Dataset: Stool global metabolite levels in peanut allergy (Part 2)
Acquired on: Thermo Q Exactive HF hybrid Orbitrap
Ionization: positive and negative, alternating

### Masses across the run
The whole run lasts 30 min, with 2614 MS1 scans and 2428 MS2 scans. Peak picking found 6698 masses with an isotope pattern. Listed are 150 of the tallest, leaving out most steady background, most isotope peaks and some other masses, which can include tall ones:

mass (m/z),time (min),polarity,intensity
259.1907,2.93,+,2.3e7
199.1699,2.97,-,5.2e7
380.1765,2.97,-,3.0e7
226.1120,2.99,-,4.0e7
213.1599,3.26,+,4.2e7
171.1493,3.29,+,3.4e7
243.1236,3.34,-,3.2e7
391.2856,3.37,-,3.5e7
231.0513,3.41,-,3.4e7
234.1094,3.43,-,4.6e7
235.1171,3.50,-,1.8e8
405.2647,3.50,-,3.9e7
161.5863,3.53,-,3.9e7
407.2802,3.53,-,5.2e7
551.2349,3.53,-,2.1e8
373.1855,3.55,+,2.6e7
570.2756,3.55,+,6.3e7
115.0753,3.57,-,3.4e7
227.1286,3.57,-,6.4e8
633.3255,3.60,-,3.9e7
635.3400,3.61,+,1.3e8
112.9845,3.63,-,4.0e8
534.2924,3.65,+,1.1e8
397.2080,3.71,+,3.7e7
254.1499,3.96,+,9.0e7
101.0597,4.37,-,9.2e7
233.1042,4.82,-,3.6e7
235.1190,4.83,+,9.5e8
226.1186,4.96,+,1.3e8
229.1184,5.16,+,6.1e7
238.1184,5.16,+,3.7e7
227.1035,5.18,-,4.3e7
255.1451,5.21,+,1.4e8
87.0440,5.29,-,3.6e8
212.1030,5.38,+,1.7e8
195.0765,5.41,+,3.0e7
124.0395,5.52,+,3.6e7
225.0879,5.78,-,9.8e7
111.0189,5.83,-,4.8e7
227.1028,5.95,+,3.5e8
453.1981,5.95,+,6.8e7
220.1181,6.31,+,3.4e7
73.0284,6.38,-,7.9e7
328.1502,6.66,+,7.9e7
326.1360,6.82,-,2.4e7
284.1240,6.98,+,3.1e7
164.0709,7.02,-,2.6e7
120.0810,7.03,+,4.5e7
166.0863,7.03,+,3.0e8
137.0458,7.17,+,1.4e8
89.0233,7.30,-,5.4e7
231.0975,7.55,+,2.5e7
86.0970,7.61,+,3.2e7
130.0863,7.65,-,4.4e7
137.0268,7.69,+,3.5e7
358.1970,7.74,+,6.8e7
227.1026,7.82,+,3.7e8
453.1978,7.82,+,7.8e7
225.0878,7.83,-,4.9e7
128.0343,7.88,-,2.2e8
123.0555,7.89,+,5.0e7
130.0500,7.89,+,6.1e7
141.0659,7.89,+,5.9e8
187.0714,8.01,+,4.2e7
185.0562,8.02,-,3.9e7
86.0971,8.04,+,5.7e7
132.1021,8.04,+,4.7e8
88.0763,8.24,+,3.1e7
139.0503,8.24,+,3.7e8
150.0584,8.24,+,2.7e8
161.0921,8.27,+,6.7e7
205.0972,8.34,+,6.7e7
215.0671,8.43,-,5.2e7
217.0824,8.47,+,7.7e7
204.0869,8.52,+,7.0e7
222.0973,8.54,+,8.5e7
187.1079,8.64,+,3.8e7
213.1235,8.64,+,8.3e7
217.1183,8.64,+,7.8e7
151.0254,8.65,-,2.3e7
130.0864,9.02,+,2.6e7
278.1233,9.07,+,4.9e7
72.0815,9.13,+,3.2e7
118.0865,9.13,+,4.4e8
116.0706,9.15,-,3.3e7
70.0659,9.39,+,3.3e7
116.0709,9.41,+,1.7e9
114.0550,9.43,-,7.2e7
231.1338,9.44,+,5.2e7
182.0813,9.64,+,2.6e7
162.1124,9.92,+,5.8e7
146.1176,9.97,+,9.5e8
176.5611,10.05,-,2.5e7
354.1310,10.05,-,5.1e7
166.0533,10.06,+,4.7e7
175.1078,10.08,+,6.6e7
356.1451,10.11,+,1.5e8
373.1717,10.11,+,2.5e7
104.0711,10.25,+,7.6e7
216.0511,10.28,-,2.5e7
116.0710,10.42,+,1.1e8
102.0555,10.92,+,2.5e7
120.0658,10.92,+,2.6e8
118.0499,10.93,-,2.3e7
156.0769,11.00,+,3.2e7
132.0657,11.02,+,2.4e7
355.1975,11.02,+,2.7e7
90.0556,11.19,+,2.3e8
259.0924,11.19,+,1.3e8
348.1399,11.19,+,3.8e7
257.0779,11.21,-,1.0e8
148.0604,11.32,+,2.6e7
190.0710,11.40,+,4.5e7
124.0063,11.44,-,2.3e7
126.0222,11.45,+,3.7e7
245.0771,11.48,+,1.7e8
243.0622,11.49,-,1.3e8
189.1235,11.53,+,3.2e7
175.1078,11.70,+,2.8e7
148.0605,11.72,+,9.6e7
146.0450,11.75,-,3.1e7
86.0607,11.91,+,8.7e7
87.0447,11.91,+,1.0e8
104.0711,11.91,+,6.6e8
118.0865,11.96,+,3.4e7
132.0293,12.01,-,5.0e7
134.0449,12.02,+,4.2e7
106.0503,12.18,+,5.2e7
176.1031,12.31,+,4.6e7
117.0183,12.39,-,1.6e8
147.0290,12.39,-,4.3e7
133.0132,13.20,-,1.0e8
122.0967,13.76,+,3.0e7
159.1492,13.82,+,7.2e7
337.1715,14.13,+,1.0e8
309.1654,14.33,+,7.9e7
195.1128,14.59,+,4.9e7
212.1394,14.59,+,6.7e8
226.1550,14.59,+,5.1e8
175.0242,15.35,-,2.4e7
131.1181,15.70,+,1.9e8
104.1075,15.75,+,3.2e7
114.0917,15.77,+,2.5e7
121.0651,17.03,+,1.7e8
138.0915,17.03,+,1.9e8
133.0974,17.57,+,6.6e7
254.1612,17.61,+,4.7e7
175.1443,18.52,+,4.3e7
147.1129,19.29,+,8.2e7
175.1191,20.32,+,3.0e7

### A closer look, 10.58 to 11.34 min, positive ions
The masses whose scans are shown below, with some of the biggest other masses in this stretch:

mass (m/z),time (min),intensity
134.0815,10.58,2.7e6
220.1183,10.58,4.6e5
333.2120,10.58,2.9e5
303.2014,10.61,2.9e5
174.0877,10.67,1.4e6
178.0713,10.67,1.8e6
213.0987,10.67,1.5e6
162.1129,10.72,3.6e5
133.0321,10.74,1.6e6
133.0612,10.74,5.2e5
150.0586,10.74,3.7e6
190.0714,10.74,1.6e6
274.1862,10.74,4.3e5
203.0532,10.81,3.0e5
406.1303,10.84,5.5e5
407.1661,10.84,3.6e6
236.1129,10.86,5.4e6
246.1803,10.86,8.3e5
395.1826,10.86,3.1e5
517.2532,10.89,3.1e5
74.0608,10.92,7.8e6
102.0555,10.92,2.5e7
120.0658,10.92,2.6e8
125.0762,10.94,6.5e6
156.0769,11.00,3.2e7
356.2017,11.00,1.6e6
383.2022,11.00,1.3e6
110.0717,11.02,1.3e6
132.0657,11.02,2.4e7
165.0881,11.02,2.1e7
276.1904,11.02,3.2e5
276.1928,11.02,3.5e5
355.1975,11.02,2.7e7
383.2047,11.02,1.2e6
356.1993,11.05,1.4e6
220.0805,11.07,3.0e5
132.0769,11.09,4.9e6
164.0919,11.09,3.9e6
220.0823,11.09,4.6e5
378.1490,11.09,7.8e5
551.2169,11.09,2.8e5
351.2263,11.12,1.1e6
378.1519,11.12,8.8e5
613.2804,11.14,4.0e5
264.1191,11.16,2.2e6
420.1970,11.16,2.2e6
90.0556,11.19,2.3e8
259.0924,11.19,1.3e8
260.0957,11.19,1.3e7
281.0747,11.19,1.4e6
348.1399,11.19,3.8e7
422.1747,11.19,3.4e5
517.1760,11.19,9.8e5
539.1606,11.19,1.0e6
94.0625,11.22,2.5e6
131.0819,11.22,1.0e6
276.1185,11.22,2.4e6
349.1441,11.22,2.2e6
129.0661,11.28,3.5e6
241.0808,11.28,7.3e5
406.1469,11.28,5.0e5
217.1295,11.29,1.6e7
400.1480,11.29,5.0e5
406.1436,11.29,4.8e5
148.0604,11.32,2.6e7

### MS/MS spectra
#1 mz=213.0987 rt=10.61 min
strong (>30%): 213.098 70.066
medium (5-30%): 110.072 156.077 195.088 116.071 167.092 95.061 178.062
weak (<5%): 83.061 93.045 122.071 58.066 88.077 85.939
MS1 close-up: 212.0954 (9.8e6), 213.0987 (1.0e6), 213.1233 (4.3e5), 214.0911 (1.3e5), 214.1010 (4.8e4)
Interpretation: C8H13N4O3+; most likely C8H12N4O3 as [M+H]+. No structure assigned. Class: Carboxylic acids and derivatives.
Ranked candidates for C8H12N4O3 [M+H]+: Histidylglycine, NC(Cc1c[nH]cn1)C(=O)NCC(=O)O (9%) | Gly-his, NCC(=O)NC(Cc1cnc[nH]1)C(=O)O (7%) | not listed (84%)
Peak assignments: 70.066 C4H8N+ | 83.061 C4H7N2+ | 93.045 C5H5N2+ | 95.061 C5H7N2+ | 110.072 C5H8N3+ | 116.071 C5H10NO2+ loss of C3H3N3O | 156.077 C6H10N3O2+ loss of C2H3NO | 167.092 C7H11N4O+ loss of CH2O2 | 178.062 C8H8N3O2+ loss of H2O + NH3 | 195.088 C8H11N4O2+ loss of H2O | 213.098 C8H13N4O3+ (precursor)

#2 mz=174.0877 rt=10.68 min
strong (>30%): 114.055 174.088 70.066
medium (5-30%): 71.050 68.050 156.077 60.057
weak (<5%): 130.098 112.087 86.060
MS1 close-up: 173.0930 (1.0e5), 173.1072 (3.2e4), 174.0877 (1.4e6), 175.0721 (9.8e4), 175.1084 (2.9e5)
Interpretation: Tentatively 2-oxoarginine, N=C(N)NCCCC(=O)C(=O)O (C6H11N3O3, [M+H]+). Class: Carboxylic acids and derivatives.
Ranked candidates for C6H11N3O3 [M+H]+: 2-oxoarginine, N=C(N)NCCCC(=O)C(=O)O (69%) | not listed (31%)
Peak assignments: 68.050 C4H6N+ | 70.066 C4H8N+ | 71.050 C4H7O+ | 114.055 C5H8NO2+ loss of CH4N2O | 156.077 C6H10N3O2+ loss of H2O | 174.088 C6H12N3O3+ (precursor)

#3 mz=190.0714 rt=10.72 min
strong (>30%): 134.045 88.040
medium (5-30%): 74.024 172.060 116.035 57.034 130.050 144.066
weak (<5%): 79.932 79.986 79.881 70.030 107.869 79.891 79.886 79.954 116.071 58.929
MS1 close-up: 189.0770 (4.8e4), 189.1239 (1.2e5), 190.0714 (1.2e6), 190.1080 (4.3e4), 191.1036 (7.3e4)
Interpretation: C7H12NO5+; most likely C7H11NO5 as [M+H]+. No structure assigned.
Ranked candidates for C7H11NO5 [M+H]+: 2-(propanoylamino)butanedioic acid, CCC(=O)NC(CC(=O)O)C(=O)O (in silico) (10%) | not listed (90%)
Peak assignments: 57.034 C3H5O+ | 74.024 C2H4NO2+ | 88.040 C3H6NO2+ | 116.035 C4H6NO3+ loss of C3H6O2 | 130.050 C5H8NO3+ loss of C2H4O2 | 134.045 C4H8NO4+ loss of C3H4O | 144.066 C6H10NO3+ loss of CH2O2 | 172.060 C7H10NO4+ loss of H2O

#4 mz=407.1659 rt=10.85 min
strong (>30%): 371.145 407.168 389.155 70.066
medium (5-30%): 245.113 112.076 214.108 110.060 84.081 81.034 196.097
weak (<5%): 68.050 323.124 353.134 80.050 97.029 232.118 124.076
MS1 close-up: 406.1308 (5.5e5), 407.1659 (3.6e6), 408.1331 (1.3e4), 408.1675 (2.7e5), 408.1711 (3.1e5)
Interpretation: C16H27N2O10+; most likely C16H26N2O10 as [M+H]+. No structure assigned. Class: Carboxylic acids and derivatives.
Ranked candidates for C16H26N2O10 [M+H]+: O=C(O)CCC(NC(=O)C1CCCN1CC(=O)C(O)C(O)C(O)CO)C(=O)O (in silico) (9%) | O=C(O)CCC(NC(=O)C1CCCN1CC1(O)OC(CO)C(O)C1O)C(=O)O (in silico) (6%) | C=CC(=CNC(=O)C(O)CC(NC1(CO)OCC(O)C(O)C1O)C(=O)O)CO (3%) | not listed (82%)
Peak assignments: 70.066 C4H8N+ | 81.034 C5H5O+ | 84.081 C5H10N+ | 110.060 C6H8NO+ | 112.076 C6H10NO+ | 196.097 C10H14NO3+ | 214.108 C10H16NO4+ | 245.113 C10H17N2O5+ | 371.145 C16H23N2O8+ loss of 2 H2O | 389.155 C16H25N2O9+ loss of H2O | 407.168 C16H27N2O10+ (precursor)

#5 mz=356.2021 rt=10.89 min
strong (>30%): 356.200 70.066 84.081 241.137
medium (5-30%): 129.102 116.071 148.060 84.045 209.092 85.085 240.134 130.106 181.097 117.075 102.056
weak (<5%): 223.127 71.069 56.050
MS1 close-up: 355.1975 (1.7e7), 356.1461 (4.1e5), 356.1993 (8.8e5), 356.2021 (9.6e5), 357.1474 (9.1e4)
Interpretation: Small ions: 129.102 C6H13N2O+, 116.071 C5H10NO2+, 102.056 C4H8NO2+, 84.081 C5H10N+, 84.045 C4H6NO+, 70.066 C4H8N+. The spectrum may be mixed.

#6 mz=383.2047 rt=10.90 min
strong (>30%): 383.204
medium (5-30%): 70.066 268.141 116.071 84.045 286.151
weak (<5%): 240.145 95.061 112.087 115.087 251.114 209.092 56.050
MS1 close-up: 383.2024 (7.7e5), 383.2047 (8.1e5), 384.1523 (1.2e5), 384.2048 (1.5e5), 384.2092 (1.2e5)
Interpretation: C16H27N6O5+; most likely C16H26N6O5 as [M+H]+. No structure assigned. The spectrum may be mixed.
Ranked candidates for C16H26N6O5 [M+H]+: N=C(N)NCCCC(NC(=O)C1CCC(=O)N1)C(=O)N1CCCC1C(=O)O (in silico) (15%) | not listed (85%)
Peak assignments: 70.066 C4H8N+ | 84.045 C4H6NO+ | 95.061 C5H7N2+ | 112.087 C5H10N3+ | 115.087 C5H11N2O+ | 116.071 C5H10NO2+ | 209.092 C10H13N2O3+ | 240.145 C10H18N5O2+ | 251.114 C11H15N4O3+ | 268.141 C11H18N5O3+ | 286.151 C11H20N5O4+ loss of C5H7NO | 383.204 C16H27N6O5+ (precursor)

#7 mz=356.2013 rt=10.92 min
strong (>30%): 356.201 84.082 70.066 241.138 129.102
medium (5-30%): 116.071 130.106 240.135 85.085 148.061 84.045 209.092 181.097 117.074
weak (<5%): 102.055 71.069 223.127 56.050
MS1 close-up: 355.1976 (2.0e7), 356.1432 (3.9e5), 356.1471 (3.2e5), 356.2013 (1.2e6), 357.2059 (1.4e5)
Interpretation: C16H27N4O5+; most likely C16H26N4O5 as [M+H]+. No structure assigned. What was isolated is the M+1 isotope of that ion.

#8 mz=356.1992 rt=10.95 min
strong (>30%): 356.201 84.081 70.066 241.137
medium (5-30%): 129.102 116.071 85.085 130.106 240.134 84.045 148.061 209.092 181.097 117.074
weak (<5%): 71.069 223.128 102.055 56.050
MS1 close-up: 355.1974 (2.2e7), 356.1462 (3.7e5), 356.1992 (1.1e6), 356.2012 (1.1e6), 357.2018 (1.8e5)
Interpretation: Small ions: 129.102 C6H13N2O+, 116.071 C5H10NO2+, 102.055 C4H8NO2+, 84.081 C5H10N+, 84.045 C4H6NO+, 70.066 C4H8N+. The spectrum may be mixed.

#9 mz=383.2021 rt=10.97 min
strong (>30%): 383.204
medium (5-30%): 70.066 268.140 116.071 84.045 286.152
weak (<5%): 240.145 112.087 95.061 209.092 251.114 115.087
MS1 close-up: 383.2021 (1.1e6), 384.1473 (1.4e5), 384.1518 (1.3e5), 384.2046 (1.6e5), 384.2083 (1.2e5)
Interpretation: C16H27N6O5+; most likely C16H26N6O5 as [M+H]+. No structure assigned.
Ranked candidates for C16H26N6O5 [M+H]+: N=C(N)NCCCC(NC(=O)C1CCC(=O)N1)C(=O)N1CCCC1C(=O)O (in silico) (15%) | not listed (85%)
Peak assignments: 70.066 C4H8N+ | 84.045 C4H6NO+ | 95.061 C5H7N2+ | 112.087 C5H10N3+ | 115.087 C5H11N2O+ | 116.071 C5H10NO2+ | 209.092 C10H13N2O3+ | 240.145 C10H18N5O2+ | 251.114 C11H15N4O3+ | 268.140 C11H18N5O3+ | 286.152 C11H20N5O4+ loss of C5H7NO | 383.204 C16H27N6O5+ (precursor)

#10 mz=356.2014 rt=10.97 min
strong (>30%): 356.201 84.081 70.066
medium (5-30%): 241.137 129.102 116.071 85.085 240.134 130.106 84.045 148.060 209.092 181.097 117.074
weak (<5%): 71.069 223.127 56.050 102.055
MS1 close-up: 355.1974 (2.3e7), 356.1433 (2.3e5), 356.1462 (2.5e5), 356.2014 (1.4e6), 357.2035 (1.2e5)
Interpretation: C16H27N4O5+; most likely C16H26N4O5 as [M+H]+. No structure assigned. What was isolated is the M+1 isotope of that ion.

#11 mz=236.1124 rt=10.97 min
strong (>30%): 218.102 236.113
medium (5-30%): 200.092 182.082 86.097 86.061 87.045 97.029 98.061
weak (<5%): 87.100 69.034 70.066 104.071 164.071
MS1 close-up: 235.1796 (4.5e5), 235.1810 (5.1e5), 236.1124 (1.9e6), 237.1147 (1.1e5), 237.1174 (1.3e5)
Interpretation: C9H18NO6+; most likely C9H17NO6 as [M+H]+. No structure assigned. Class: Carboxylic acids and derivatives.
Peak assignments: 86.061 C4H8NO+ | 86.097 C5H12N+ | 87.045 C4H7O2+ | 97.029 C5H5O2+ | 98.061 C5H8NO+ | 182.082 C9H12NO3+ loss of 3 H2O | 200.092 C9H14NO4+ loss of 2 H2O | 218.102 C9H16NO5+ loss of H2O | 236.113 C9H18NO6+ (precursor)

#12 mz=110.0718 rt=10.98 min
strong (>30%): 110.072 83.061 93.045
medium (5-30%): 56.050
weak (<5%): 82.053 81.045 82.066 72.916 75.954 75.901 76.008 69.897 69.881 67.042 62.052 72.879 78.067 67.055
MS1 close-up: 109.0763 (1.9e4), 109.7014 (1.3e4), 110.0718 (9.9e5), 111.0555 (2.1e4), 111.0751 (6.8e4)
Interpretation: C5H8N3+; most likely C5H7N3 as [M+H]+. No structure assigned.
Ranked candidates for C5H7N3 [M+H]+: 2-(1H-imidazol-5-yl)ethenamine, NC=Cc1cnc[nH]1 (7%) | 3,4-diaminopyridine, N=c1cc[nH]cc1N (4%) | not listed (89%)
Peak assignments: 56.050 C3H6N+ loss of C2H2N2 | 81.045 C4H5N2+ loss of CH3N | 83.061 C4H7N2+ loss of HCN | 93.045 C5H5N2+ loss of NH3 | 110.072 C5H8N3+ (precursor)

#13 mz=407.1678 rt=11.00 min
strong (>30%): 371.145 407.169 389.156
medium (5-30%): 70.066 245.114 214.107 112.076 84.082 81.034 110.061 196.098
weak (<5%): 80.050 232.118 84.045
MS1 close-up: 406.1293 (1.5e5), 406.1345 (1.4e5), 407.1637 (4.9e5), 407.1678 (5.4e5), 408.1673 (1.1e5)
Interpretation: Small ions: 112.076 C6H10NO+, 110.061 C6H8NO+, 84.082 C5H10N+. Ranked ion formulas (unconfirmed): C16H27N2O10+, score 0.22. The spectrum may be mixed.

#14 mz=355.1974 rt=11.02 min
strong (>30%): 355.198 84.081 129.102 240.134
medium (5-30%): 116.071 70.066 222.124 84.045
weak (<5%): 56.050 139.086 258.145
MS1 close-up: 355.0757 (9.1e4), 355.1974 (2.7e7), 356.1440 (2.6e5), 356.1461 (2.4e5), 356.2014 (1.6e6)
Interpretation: C16H27N4O5+; most likely C16H26N4O5 as [M+H]+. No structure assigned.
Ranked candidates for C16H26N4O5 [M+H]+: NCCCCC(NC(=O)C1CCC(=O)N1)C(=O)N1CCCC1C(=O)O (in silico) (21%) | not listed (79%)
Peak assignments: 56.050 C3H6N+ | 70.066 C4H8N+ | 84.045 C4H6NO+ | 84.081 C5H10N+ | 116.071 C5H10NO2+ | 129.102 C6H13N2O+ | 222.124 C11H16N3O2+ | 240.134 C11H18N3O3+ | 355.198 C16H27N4O5+ (precursor)

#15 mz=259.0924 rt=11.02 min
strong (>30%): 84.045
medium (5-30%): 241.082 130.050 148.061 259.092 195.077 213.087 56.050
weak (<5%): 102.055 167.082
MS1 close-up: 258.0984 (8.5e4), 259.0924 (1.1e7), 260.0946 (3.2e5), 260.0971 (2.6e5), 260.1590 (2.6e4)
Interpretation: [M+H-H2O]+ of C10H16N2O7; a weak lead is Glu-glu, NC(CCC(=O)O)C(=O)NC(CCC(=O)O)C(=O)O or something close to it. Class: Carboxylic acids and derivatives.
Peak assignments: 56.050 C3H6N+ | 84.045 C4H6NO+ | 102.055 C4H8NO2+ | 130.050 C5H8NO3+ | 148.061 C5H10NO4+ | 195.077 C9H11N2O3+ loss of CH2O2 + H2O | 213.087 C9H13N2O4+ loss of CH2O2 | 241.082 C10H13N2O5+ loss of H2O | 259.092 C10H15N2O6+ (precursor)

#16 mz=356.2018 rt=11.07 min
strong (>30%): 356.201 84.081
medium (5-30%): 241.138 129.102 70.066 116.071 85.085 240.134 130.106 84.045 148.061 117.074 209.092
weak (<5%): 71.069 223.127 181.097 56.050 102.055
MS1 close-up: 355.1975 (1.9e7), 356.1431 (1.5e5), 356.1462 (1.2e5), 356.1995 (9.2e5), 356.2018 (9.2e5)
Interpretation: C16H27N4O5+; most likely C16H26N4O5 as [M+H]+. No structure assigned. What was isolated is the M+1 isotope of that ion. The spectrum may be mixed.

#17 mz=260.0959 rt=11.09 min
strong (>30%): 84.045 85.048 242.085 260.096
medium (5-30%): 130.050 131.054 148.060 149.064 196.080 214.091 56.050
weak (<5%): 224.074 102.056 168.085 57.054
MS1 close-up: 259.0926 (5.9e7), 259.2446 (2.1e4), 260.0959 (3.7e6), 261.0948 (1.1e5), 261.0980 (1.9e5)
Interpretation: Ion formula C10H15N2O6+; adduct and structure open. What was isolated is the M+1 isotope of that ion.

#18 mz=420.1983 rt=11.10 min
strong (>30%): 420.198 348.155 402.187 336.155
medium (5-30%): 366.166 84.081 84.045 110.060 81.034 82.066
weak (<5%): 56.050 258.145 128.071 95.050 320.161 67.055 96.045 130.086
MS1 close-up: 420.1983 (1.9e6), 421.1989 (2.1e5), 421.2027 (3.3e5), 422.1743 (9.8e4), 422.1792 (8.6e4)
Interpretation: Ion formula probably C17H30N3O9+.
Ranked candidates for C17H29N3O9 [M+H]+: O=C1CCC(C(=O)NC(CCCCNCC(=O)C(O)C(O)C(O)CO)C(=O)O)N1 (in silico) (15%) | not listed (85%)
Peak assignments: 56.050 C3H6N+ | 67.055 C5H7+ | 81.034 C5H5O+ | 82.066 C5H8N+ | 84.045 C4H6NO+ | 84.081 C5H10N+ | 95.050 C6H7O+ | 96.045 C5H6NO+ | 110.060 C6H8NO+ | 128.071 C6H10NO2+ | 130.086 C6H12NO2+ | 258.145 C11H20N3O4+ | 320.161 C16H22N3O4+ | 336.155 C16H22N3O5+ | 348.155 C17H22N3O5+ | 366.166 C17H24N3O6+ loss of 3 H2O | 402.187 C17H28N3O8+ loss of H2O | 420.198 C17H30N3O9+ (precursor)

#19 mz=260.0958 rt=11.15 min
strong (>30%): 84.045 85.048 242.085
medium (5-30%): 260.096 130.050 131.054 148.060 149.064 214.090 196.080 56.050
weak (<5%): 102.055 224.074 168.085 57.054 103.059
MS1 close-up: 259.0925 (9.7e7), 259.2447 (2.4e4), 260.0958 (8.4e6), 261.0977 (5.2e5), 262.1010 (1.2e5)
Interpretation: Losses from the precursor: H2O to 242.085, CH2O2 to 214.090, C5H7NO3 to 131.054. Small ions: 130.050 C5H8NO3+, 84.045 C4H6NO+.

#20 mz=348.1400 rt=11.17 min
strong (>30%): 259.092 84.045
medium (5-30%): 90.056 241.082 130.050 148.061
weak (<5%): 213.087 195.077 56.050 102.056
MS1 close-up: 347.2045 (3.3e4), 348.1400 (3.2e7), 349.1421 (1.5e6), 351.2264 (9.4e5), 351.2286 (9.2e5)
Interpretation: [M+H]+ of C13H21N3O8; a weak lead is CC(NC(=O)CCC(NC(=O)CCC(N)C(=O)O)C(=O)O)C(=O)O or something close to it.
Ranked candidates for C13H21N3O8 [M+H]+: CC(NC(=O)CCC(NC(=O)CCC(N)C(=O)O)C(=O)O)C(=O)O (24%) | Glu-Glu-Ala, CC(NC(=O)C(CCC(=O)O)NC(=O)C(N)CCC(=O)O)C(=O)O (13%) | Glu-Ala-Glu, CC(NC(=O)C(N)CCC(=O)O)C(=O)NC(CCC(=O)O)C(=O)O (6%) | not listed (57%)
Peak assignments: 84.045 C4H6NO+ | 90.056 C3H8NO2+ | 130.050 C5H8NO3+ | 148.061 C5H10NO4+ | 213.087 C9H13N2O4+ | 241.082 C10H13N2O5+ | 259.092 C10H15N2O6+ loss of C3H7NO2

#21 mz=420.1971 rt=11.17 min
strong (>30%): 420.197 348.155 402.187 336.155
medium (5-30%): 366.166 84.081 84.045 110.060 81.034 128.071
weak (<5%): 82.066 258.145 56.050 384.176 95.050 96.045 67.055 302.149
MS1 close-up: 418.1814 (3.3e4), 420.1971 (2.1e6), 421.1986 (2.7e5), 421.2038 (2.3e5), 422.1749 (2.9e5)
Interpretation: Ion formula probably C17H30N3O9+.
Ranked candidates for C17H29N3O9 [M+H]+: O=C1CCC(C(=O)NC(CCCCNCC(=O)C(O)C(O)C(O)CO)C(=O)O)N1 (in silico) (15%) | not listed (85%)
Peak assignments: 56.050 C3H6N+ | 67.055 C5H7+ | 81.034 C5H5O+ | 82.066 C5H8N+ | 84.045 C4H6NO+ | 84.081 C5H10N+ | 95.050 C6H7O+ | 96.045 C5H6NO+ | 110.060 C6H8NO+ | 128.071 C6H10NO2+ | 258.145 C11H20N3O4+ | 336.155 C16H22N3O5+ | 348.155 C17H22N3O5+ | 366.166 C17H24N3O6+ loss of 3 H2O | 384.176 C17H26N3O7+ loss of 2 H2O | 402.187 C17H28N3O8+ loss of H2O | 420.197 C17H30N3O9+ (precursor)

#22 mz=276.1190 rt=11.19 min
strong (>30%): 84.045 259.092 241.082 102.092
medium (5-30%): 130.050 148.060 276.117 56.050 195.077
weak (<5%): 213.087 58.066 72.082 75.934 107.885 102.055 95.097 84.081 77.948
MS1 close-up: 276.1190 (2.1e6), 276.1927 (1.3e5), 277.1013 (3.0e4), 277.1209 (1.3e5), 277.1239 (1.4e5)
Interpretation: C10H18N3O6+; most likely C10H14N2O6 as [M+NH4]+. No structure assigned. Class: Carboxylic acids and derivatives.
Peak assignments: 56.050 C3H6N+ | 58.066 C3H8N+ | 84.045 C4H6NO+ | 102.092 C5H12NO+ | 130.050 C5H8NO3+ | 148.060 C5H10NO4+ | 195.077 C9H11N2O3+ | 213.087 C9H13N2O4+ loss of CH5NO2 | 241.082 C10H13N2O5+ loss of H2O + NH3 | 259.092 C10H15N2O6+ loss of NH3 | 276.117 C10H18N3O6+ (precursor)

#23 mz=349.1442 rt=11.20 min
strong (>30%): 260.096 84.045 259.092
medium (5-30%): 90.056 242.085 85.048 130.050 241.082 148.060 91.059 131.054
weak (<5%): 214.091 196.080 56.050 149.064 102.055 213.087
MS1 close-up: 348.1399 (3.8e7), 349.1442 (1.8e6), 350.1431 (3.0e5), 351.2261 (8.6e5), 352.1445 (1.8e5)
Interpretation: Ion formula C13H22N3O8+; adduct and structure open. What was isolated is the M+1 isotope of that ion.

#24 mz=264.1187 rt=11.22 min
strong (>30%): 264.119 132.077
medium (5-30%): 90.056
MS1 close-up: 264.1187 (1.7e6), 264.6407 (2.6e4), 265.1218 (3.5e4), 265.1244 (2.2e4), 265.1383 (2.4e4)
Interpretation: C9H18N3O6+; most likely C9H17N3O6 as [M+H]+. No structure assigned. Class: Carboxylic acids and derivatives.
Ranked candidates for C9H17N3O6 [M+H]+: Creatine riboside, CN(CC(=O)O)C(N)=NC1OC(CO)C(O)C1O (32%) | CN(CC(=O)OC1OCC(O)C(O)C1O)C(=N)N (in silico) (3%) | not listed (65%)
Peak assignments: 90.056 C3H8NO2+ | 132.077 C4H10N3O2+ | 264.119 C9H18N3O6+ (precursor)

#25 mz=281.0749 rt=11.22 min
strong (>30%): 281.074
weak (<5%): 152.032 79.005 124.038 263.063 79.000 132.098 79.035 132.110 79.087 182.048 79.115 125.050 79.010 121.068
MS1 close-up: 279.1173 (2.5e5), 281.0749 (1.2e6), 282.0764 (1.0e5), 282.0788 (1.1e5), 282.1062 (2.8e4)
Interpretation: Appears at about the same time as scan 22, and together they fit one molecule, C10H14N2O6, as [M+NH4]+ there and [M+Na]+ here. The ion is then C10H14N2NaO6+.

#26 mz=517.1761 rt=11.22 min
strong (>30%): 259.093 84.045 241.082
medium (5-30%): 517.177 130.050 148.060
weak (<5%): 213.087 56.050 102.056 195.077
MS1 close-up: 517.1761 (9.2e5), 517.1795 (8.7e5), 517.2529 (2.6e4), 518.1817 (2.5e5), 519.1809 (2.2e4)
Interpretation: Elutes with scan 22, and together they fit one molecule, C10H14N2O6, as [M+NH4]+ there and [2M+H]+ here. That would make the ion C20H29N4O12+.
Peak assignments: 56.050 C3H6N+ | 84.045 C4H6NO+ | 130.050 C5H8NO3+ | 148.060 C5H10NO4+ | 213.087 C9H13N2O4+ | 241.082 C10H13N2O5+ | 259.093 C10H15N2O6+ | 517.177 C20H29N4O12+ (precursor)

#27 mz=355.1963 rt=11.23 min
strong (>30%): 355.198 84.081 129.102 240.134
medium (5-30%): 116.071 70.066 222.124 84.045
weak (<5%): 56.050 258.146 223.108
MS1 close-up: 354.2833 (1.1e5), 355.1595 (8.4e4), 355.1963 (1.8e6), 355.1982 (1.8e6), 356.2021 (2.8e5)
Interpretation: C16H27N4O5+; most likely C16H26N4O5 as [M+H]+. No structure assigned.
Ranked candidates for C16H26N4O5 [M+H]+: NCCCCC(NC(=O)C1CCC(=O)N1)C(=O)N1CCCC1C(=O)O (in silico) (21%) | not listed (79%)
Peak assignments: 56.050 C3H6N+ | 70.066 C4H8N+ | 84.045 C4H6NO+ | 84.081 C5H10N+ | 116.071 C5H10NO2+ | 129.102 C6H13N2O+ | 222.124 C11H16N3O2+ | 240.134 C11H18N3O3+ | 355.198 C16H27N4O5+ (precursor)

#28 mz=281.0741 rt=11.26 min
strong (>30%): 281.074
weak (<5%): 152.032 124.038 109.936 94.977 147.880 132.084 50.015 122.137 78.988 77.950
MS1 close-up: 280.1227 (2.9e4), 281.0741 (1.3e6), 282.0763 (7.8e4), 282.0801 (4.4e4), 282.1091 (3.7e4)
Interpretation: Appears at about the same time as scan 22, and together they fit one molecule, C10H14N2O6, as [M+NH4]+ there and [M+Na]+ here. That would make the ion C10H14N2NaO6+.
Peak assignments: 50.015 C4H2+• | 124.038 C4H7NNaO2+ | 152.032 C5H7NNaO3+ | 281.074 C10H14N2NaO6+ (precursor)

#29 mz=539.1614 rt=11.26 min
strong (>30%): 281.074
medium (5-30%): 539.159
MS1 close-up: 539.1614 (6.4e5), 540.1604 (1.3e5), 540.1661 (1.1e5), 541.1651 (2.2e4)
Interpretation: Elutes with scan 22, and the two masses fit one molecule, C10H14N2O6, as [M+NH4]+ there and [2M+Na]+ here. The ion is then C20H28N4NaO12+.

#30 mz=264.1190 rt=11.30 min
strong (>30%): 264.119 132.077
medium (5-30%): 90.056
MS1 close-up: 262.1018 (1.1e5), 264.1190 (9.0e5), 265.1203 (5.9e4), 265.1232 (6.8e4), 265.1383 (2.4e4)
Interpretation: C9H18N3O6+; most likely C9H17N3O6 as [M+H]+. No structure assigned. Class: Carboxylic acids and derivatives.
Ranked candidates for C9H17N3O6 [M+H]+: Creatine riboside, CN(CC(=O)O)C(N)=NC1OC(CO)C(O)C1O (32%) | CN(CC(=O)OC1OCC(O)C(O)C1O)C(=N)N (in silico) (3%) | not listed (65%)
Peak assignments: 90.056 C3H8NO2+ | 132.077 C4H10N3O2+ | 264.119 C9H18N3O6+ (precursor)

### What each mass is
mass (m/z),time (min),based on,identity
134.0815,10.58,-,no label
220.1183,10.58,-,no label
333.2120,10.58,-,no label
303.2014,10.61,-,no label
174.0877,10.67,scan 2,"tentatively 2-oxoarginine, C6H11N3O3 [M+H]+"
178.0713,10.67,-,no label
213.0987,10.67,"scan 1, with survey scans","probably an isotope peak of 212.0953, and not the ion that its scan alone suggests"
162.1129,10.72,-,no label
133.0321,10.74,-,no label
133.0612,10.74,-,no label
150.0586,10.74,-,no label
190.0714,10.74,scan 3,probably C7H11NO5 [M+H]+
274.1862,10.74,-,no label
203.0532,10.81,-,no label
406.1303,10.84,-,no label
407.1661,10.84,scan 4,probably C16H26N2O10 [M+H]+
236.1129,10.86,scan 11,probably C9H17NO6 [M+H]+
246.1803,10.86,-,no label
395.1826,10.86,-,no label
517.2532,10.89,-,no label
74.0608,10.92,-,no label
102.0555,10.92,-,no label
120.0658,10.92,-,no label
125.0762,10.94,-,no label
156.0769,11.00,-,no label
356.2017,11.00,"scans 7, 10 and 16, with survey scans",probably an isotope peak of 355.1975
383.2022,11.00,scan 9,probably C16H26N6O5 [M+H]+
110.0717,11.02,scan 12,probably C5H7N3 [M+H]+
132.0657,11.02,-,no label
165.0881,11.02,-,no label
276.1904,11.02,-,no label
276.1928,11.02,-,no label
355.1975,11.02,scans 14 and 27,probably C16H26N4O5 [M+H]+
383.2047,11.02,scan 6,probably C16H26N6O5 [M+H]+ (the spectrum may be mixed)
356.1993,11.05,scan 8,no label
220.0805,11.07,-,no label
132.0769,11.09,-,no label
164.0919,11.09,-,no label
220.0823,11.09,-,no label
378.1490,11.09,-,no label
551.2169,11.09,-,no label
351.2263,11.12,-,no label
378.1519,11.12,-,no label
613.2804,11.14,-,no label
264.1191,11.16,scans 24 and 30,probably C9H17N3O6 [M+H]+
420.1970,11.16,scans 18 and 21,tentatively C17H30N3O9+
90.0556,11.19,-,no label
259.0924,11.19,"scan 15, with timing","tentatively Glu-glu or an isomer, C10H16N2O7 [M+H-H2O]+, though it may just be [M+H]+ of the molecule that gives 276.1185 (C10H14N2O6)"
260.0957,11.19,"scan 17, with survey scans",probably an isotope peak of 259.0924
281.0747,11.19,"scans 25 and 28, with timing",probably [M+Na]+ of the molecule that gives 276.1185 (C10H14N2O6)
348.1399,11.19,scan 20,"tentatively CC(NC(=O)CCC(NC(=O)CCC(N)C(=O)O)C(=O)O)C(=O)O or an isomer, C13H21N3O8 [M+H]+"
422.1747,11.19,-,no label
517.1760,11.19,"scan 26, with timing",probably [2M+H]+ of the molecule that gives 276.1185 (C10H14N2O6)
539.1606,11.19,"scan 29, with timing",probably [2M+Na]+ of the molecule that gives 276.1185 (C10H14N2O6)
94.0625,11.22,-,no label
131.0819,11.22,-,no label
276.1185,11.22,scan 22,probably C10H14N2O6 [M+NH4]+
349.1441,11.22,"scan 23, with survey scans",probably an isotope peak of 348.1399
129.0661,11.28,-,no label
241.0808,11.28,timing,probably [M+H-H2O]+ of the molecule that gives 276.1185 (C10H14N2O6)
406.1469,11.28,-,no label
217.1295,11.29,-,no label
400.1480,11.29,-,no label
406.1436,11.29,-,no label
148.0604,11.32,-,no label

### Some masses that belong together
- At 11.22 min, 5 masses probably come from one molecule, C10H14N2O6: 276.1185 [M+NH4]+, 281.0747 [M+Na]+, 241.0808 [M+H-H2O]+, 517.1760 [2M+H]+ and 539.1606 [2M+Na]+.